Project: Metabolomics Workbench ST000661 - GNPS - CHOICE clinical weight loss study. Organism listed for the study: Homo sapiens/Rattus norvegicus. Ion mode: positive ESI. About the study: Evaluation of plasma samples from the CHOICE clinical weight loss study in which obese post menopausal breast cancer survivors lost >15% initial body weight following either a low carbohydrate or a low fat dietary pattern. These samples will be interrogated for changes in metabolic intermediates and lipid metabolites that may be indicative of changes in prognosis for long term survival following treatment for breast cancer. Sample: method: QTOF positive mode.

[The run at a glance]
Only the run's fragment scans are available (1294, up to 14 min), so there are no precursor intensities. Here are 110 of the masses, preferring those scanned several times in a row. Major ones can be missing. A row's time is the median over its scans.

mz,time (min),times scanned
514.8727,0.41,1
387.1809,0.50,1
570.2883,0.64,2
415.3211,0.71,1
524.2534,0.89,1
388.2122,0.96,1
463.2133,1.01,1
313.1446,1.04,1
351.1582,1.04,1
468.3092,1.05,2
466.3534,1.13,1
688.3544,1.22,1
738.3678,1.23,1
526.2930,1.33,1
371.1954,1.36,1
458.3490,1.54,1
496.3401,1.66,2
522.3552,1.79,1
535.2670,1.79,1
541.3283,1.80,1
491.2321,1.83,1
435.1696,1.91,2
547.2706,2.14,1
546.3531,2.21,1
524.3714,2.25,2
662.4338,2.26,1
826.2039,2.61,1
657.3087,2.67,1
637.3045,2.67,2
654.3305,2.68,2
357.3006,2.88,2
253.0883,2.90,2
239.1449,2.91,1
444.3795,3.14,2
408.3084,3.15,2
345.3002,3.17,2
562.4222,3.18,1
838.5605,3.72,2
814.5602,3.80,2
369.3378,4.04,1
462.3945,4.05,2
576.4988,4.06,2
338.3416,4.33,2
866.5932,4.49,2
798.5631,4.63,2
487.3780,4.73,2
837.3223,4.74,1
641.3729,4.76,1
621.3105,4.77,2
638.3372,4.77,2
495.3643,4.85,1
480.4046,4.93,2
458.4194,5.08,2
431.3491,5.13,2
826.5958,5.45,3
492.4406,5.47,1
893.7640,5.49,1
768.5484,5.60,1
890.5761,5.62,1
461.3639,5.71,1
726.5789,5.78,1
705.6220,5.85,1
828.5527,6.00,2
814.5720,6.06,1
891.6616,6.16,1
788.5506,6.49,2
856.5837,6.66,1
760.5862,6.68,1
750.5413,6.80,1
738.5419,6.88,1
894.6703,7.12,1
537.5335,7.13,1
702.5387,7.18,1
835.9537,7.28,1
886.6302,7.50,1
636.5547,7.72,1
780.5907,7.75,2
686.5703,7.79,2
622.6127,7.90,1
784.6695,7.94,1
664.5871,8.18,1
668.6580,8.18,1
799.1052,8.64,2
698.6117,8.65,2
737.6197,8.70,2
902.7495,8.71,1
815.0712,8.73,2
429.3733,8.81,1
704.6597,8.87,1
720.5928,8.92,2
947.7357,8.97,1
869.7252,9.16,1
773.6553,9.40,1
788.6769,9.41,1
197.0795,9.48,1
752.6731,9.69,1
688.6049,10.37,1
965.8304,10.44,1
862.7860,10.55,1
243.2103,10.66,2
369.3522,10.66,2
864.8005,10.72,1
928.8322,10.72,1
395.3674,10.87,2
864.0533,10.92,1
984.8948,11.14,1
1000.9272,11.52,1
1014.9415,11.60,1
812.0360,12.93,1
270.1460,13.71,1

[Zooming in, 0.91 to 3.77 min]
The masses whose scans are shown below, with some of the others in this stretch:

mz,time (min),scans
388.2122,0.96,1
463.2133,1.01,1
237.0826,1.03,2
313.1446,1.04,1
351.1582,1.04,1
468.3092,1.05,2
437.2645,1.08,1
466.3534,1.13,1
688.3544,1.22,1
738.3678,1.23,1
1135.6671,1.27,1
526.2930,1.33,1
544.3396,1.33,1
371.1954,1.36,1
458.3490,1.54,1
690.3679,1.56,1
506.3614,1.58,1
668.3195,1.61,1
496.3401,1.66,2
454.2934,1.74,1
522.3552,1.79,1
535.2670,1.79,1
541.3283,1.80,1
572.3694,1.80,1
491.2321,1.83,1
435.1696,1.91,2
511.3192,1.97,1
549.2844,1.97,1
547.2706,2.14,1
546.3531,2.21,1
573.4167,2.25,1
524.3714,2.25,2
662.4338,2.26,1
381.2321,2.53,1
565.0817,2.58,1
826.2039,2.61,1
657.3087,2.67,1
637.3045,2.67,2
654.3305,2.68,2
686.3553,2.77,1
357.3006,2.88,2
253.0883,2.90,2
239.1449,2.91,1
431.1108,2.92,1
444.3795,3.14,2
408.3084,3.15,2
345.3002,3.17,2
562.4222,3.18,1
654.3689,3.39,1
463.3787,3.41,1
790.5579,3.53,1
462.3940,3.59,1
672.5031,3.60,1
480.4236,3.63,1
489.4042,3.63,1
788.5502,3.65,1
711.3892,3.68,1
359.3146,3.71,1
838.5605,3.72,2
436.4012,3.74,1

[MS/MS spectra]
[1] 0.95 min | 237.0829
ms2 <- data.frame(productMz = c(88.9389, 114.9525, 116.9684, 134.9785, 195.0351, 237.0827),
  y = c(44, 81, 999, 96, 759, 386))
Reads as inorganic or metal-containing ion. Estimated probability 0.93.

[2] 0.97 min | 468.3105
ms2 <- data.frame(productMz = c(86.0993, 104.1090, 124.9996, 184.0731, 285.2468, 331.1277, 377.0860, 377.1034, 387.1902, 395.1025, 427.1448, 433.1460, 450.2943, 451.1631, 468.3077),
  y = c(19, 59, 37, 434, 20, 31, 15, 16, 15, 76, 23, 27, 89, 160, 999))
Composition C22H47NO7P+; not identified further. Estimated probability 1.00. Class: Glycerophospholipids.
Annotated peaks:
- 124.9996: C2H6O4P+
- 184.0731: C5H15NO4P+
- 468.3077: precursor

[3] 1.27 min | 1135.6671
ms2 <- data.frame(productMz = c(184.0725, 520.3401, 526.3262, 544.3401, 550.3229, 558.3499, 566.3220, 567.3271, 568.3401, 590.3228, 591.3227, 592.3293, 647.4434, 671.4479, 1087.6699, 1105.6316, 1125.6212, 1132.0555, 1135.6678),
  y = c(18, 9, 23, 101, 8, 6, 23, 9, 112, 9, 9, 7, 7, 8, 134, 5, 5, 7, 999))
Tentative composition C60H101N2O14P2+. This ion alone may not settle the call.

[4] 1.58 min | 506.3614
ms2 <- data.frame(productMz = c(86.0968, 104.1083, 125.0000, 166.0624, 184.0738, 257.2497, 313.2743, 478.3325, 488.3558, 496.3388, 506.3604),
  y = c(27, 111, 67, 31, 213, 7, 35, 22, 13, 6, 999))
[M+H]+ of LPC O-18:2, C26H52NO6P. Estimated probability 0.92.
Annotated peaks:
- 86.0968: C5H12N+
- 125.0000: C2H6O4P+
- 166.0624: C5H13NO3P+
- 184.0738: C5H15NO4P+
- 313.2743: C19H37O3+ (C7H16NO3P lost)
- 506.3604: precursor

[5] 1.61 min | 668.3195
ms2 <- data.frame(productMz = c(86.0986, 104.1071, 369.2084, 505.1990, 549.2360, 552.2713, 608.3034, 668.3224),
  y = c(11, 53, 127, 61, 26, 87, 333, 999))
Fragments with one fitting formula: 104.1071 C5H14NO+. Often a marker: 104.1071 (choline); isomers are possible. Candidate ion formulas, none certain: C30H51N3NaO10S+ 0.08.

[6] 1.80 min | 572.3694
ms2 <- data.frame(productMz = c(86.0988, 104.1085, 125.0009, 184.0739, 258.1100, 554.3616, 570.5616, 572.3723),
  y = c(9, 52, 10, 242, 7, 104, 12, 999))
Level 3: LPC 22:4 | C30H54NO7P | [M+H]+.
Annotated peaks:
- 125.0009: C2H6O4P+
- 184.0739: C5H15NO4P+
- 554.3616: C30H53NO6P+ (H2O lost)
- 572.3723: precursor

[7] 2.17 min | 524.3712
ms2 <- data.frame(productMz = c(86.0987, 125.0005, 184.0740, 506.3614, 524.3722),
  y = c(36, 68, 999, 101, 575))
Composition C26H55NO7P+; not identified further. Estimated probability 1.00. Class: Glycerophospholipids.
Annotated peaks:
- 125.0005: C2H6O4P+
- 184.0740: C5H15NO4P+
- 506.3614: C26H53NO6P+ (H2O lost)
- 524.3722: precursor

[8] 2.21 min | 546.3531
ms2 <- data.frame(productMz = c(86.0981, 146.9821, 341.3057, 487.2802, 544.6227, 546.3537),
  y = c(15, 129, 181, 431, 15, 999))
Probably LPC 18:0, C26H54NO7P, as [M+Na]+. Estimated probability 0.74.
Annotated peaks:
- 146.9821: C2H5NaO4P+
- 341.3057: C21H41O3+
- 487.2802: C23H45NaO7P+ (C3H9N lost)
- 546.3537: precursor

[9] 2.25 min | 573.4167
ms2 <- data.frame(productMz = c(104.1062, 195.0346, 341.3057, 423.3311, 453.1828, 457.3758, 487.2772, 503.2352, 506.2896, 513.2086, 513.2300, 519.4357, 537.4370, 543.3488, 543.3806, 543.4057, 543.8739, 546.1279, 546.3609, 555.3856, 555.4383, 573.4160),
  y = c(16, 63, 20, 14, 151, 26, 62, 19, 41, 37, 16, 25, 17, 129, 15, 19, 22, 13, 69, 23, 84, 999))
Precursor loses CH2O to 543.4057. Fragments with one fitting formula: 104.1062 C5H14NO+.

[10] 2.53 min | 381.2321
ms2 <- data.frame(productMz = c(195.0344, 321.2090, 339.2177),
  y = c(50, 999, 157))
Candidate ion formulas, none certain: C24H30FN2O+ 0.11.

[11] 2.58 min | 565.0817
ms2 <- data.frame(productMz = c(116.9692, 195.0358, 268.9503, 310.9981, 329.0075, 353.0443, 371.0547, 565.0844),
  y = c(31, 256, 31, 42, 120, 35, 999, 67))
Candidate ion formulas, none certain: C16H27N2O16P2+ 0.13.

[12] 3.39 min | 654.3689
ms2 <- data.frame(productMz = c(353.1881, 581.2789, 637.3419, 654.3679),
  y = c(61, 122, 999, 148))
Precursor loses NH3 to 637.3419.

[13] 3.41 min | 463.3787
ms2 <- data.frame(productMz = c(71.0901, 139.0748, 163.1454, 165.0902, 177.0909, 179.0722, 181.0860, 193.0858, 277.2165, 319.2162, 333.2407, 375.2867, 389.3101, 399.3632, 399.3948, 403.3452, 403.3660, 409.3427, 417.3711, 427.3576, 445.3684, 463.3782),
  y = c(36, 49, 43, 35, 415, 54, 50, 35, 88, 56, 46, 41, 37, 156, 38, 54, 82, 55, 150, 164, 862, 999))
C29H51O4+; most likely C29H50O4 as [M+H]+. No structure assigned. Estimated probability 0.83.
Candidates for C29H50O4 [M+H]+, with the chance of each:
- CC1=C(C)C(=O)C2(CCC(C)(O)CCCC(C)CCCC(C)CCCC(C)C)OC2(C)C1=O, p=0.12
- Alpha-Tocospiro A, CC(=O)C1(O)C(C)=C(C)C(=O)C12CCC(C)(CCCC(C)CCCC(C)CCCC(C)C)O2, p=0.11
- CC1=C(CCC(C)(O)CCCC(C)CCCC(C)CCCC(C)C)C(=O)C2(C)OC2(C)C1=O, p=0.11
- CC(=O)C12OC(C)(CCCC(C)CCCC(C)CCCC(C)C)CCC1(O)C(=O)C(C)=C2C, p=0.05
- CC1=C2CCC(C)(CCCC(C)CCCC(C)CCCC(C)C)OC23OC3(C)C(C)(O)C1=O, p=0.03
- none of these, p=0.58
Annotated peaks:
- 139.0748: C8H11O2+
- 165.0902: C10H13O2+
- 177.0909: C11H13O2+
- 181.0860: C10H13O3+
- 193.0858: C11H13O3+
- 277.2165: C18H29O2+ (C11H22O2 lost)
- 399.3632: C28H47O+ (CH2O2 + H2O lost)
- 417.3711: C28H49O2+ (CH2O2 lost)
- 427.3576: C29H47O2+ (2 H2O lost)
- 445.3684: C29H49O3+ (H2O lost)
- 463.3782: precursor

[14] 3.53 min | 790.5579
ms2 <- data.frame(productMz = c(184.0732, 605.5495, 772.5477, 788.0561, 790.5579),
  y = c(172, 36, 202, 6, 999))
C42H81NO10P+; most likely C42H80NO10P as [M+H]+. No structure assigned. Estimated probability 0.73. Class: Glycerophospholipids.
Annotated peaks:
- 184.0732: C5H15NO4P+
- 605.5495: C39H73O4+ (C3H8NO6P lost)
- 772.5477: C42H79NO9P+ (H2O lost)
- 790.5579: precursor

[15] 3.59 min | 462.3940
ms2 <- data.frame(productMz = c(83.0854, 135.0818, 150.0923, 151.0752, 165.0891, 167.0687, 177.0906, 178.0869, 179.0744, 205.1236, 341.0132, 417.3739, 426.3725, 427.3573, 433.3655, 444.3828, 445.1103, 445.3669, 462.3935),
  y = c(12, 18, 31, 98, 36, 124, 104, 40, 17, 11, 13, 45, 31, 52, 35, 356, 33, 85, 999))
Tentative composition C29H52NO3+. A better scan would help confirm this. Estimated probability 0.79.
Annotated peaks:
- 150.0923: C9H12NO+
- 151.0752: C9H11O2+
- 177.0906: C11H13O2+
- 178.0869: C10H12NO2+
- 417.3739: C28H49O2+ (CH3NO lost)
- 426.3725: C29H48NO+ (2 H2O lost)
- 427.3573: C29H47O2+ (H2O + NH3 lost)
- 444.3828: C29H50NO2+ (H2O lost)
- 445.3669: C29H49O3+ (NH3 lost)
- 462.3935: precursor

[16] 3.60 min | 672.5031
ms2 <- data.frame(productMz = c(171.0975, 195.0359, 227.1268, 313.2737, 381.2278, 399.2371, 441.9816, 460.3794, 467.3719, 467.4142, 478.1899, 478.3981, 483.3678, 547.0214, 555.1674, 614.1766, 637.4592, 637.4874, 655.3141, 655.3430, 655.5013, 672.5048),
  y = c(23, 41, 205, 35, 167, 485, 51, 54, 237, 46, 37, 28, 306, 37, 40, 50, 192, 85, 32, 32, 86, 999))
Tentative composition C37H70NO9+.
Annotated peaks:
- 227.1268: C12H19O4+
- 313.2737: C19H37O3+
- 399.2371: C21H35O7+
- 467.3719: C28H51O5+
- 483.3678: C28H51O6+ (C9H19NO3 lost)
- 655.5013: C37H69NO8+•
- 672.5048: precursor

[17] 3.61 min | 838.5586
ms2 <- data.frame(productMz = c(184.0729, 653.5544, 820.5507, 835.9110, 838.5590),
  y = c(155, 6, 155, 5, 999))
C46H81NO10P+; most likely C46H80NO10P as [M+H]+. No structure assigned. Estimated probability 0.78. Class: Glycerophospholipids.
Annotated peaks:
- 184.0729: C5H15NO4P+
- 820.5507: C46H79NO9P+ (H2O lost)
- 838.5590: precursor

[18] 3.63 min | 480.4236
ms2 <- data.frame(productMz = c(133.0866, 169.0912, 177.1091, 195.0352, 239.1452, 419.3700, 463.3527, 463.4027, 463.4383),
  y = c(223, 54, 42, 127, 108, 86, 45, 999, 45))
Tentative composition C26H58NO6+. A better scan would help confirm this.

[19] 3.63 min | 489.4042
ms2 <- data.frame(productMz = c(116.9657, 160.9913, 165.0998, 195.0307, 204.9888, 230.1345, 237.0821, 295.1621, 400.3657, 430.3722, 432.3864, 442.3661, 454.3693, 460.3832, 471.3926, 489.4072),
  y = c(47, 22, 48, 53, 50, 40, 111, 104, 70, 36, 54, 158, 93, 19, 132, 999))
Tentative composition C30H53N2O3+. A better scan would help confirm this.

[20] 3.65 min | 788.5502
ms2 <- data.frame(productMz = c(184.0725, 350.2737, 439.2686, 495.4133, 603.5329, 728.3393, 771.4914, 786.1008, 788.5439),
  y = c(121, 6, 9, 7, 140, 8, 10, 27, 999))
C42H79NO10P+; most likely C42H78NO10P as [M+H]+. No structure assigned. Estimated probability 0.97. Class: Glycerophospholipids.
Annotated peaks:
- 184.0725: C5H15NO4P+
- 439.2686: C24H39O7+
- 603.5329: C39H71O4+ (C3H8NO6P lost)
- 788.5439: precursor

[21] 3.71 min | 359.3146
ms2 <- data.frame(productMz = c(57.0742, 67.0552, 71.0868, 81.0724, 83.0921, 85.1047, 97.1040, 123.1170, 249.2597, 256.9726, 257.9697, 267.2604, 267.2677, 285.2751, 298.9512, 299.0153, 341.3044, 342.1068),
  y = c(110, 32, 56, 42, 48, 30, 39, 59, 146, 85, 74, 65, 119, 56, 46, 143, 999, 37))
Tentative composition C21H43O4+. A better scan would help confirm this. Estimated probability 0.89.
Annotated peaks:
- 123.1170: C9H15+
- 267.2677: C18H35O+ (C3H8O3 lost)
- 341.3044: C21H41O3+ (H2O lost)

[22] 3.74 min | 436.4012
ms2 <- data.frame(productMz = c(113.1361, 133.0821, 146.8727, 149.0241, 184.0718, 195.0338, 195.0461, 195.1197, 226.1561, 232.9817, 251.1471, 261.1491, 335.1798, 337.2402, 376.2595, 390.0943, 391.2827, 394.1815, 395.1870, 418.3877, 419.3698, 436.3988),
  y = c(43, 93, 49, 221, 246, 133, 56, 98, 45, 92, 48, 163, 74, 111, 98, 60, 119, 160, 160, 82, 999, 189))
Tentative composition C24H54NO5+. A better scan would help confirm this.

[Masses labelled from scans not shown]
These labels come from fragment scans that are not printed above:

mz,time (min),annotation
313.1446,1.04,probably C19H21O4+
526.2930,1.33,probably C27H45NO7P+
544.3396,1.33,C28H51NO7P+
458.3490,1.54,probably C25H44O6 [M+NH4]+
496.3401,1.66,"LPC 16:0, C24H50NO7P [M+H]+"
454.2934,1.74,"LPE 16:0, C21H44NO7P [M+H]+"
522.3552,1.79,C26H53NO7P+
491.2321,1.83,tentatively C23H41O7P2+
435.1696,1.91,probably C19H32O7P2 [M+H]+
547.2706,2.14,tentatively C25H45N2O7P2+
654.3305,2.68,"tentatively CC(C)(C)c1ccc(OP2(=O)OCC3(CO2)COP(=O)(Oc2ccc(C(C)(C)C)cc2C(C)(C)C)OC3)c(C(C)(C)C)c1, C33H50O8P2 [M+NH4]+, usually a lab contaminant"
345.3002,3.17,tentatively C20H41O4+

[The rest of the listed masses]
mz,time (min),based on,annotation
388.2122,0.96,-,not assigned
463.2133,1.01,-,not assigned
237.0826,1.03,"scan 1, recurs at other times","probably an inorganic or metal-containing ion (perhaps background, or a peak's tail)"
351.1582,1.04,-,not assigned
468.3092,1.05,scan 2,C22H47NO7P+
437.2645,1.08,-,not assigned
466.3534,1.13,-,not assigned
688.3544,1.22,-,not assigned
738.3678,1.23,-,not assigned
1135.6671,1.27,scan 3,tentatively C60H101N2O14P2+
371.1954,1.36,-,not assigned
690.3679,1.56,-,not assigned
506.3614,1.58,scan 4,"LPC O-18:2, C26H52NO6P [M+H]+"
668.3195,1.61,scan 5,not assigned
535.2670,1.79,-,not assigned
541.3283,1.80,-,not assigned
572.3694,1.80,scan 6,"LPC 22:4, C30H54NO7P [M+H]+"
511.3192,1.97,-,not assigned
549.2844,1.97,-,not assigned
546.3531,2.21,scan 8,"likely LPC 18:0, C26H54NO7P [M+Na]+"
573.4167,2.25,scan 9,not assigned
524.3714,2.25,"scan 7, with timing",probably [M+H]+ of the molecule that gives 546.3531 (likely LPC 18:0)
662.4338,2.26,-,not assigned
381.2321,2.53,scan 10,not assigned
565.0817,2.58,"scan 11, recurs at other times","not assigned (perhaps background, or a peak's tail)"
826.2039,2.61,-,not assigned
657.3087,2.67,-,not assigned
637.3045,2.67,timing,"probably [M+H]+ of the molecule that gives 654.3305 (C33H50O8P2), usually a lab contaminant"
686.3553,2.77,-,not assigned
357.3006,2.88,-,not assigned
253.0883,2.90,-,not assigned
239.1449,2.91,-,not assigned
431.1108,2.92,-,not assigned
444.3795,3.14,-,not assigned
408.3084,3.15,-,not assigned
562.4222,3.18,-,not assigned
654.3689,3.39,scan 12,not assigned
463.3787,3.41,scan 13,probably C29H50O4 [M+H]+
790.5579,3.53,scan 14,probably C42H80NO10P [M+H]+
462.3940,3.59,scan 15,tentatively C29H52NO3+
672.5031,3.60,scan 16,tentatively C37H70NO9+
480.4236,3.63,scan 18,tentatively C26H58NO6+
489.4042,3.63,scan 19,tentatively C30H53N2O3+
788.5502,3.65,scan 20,probably C42H78NO10P [M+H]+
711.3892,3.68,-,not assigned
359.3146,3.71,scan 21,tentatively C21H43O4+
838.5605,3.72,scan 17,probably C46H80NO10P [M+H]+
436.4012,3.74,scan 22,tentatively C24H54NO5+

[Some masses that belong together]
- At 2.21 min, 2 masses probably come from one molecule, likely LPC 18:0 (C26H54NO7P): 546.3531 [M+Na]+ and 524.3714 [M+H]+.
- At 2.68 min, 2 masses probably come from one molecule, tentatively CC(C)(C)c1ccc(OP2(=O)OCC3(CO2)COP(=O)(Oc2ccc(C(C)(C)C)cc2C(C)(C)C)OC3)c(C(C)(C)C)c1 (C33H50O8P2), usually a lab contaminant: 654.3305 [M+NH4]+ and 637.3045 [M+H]+.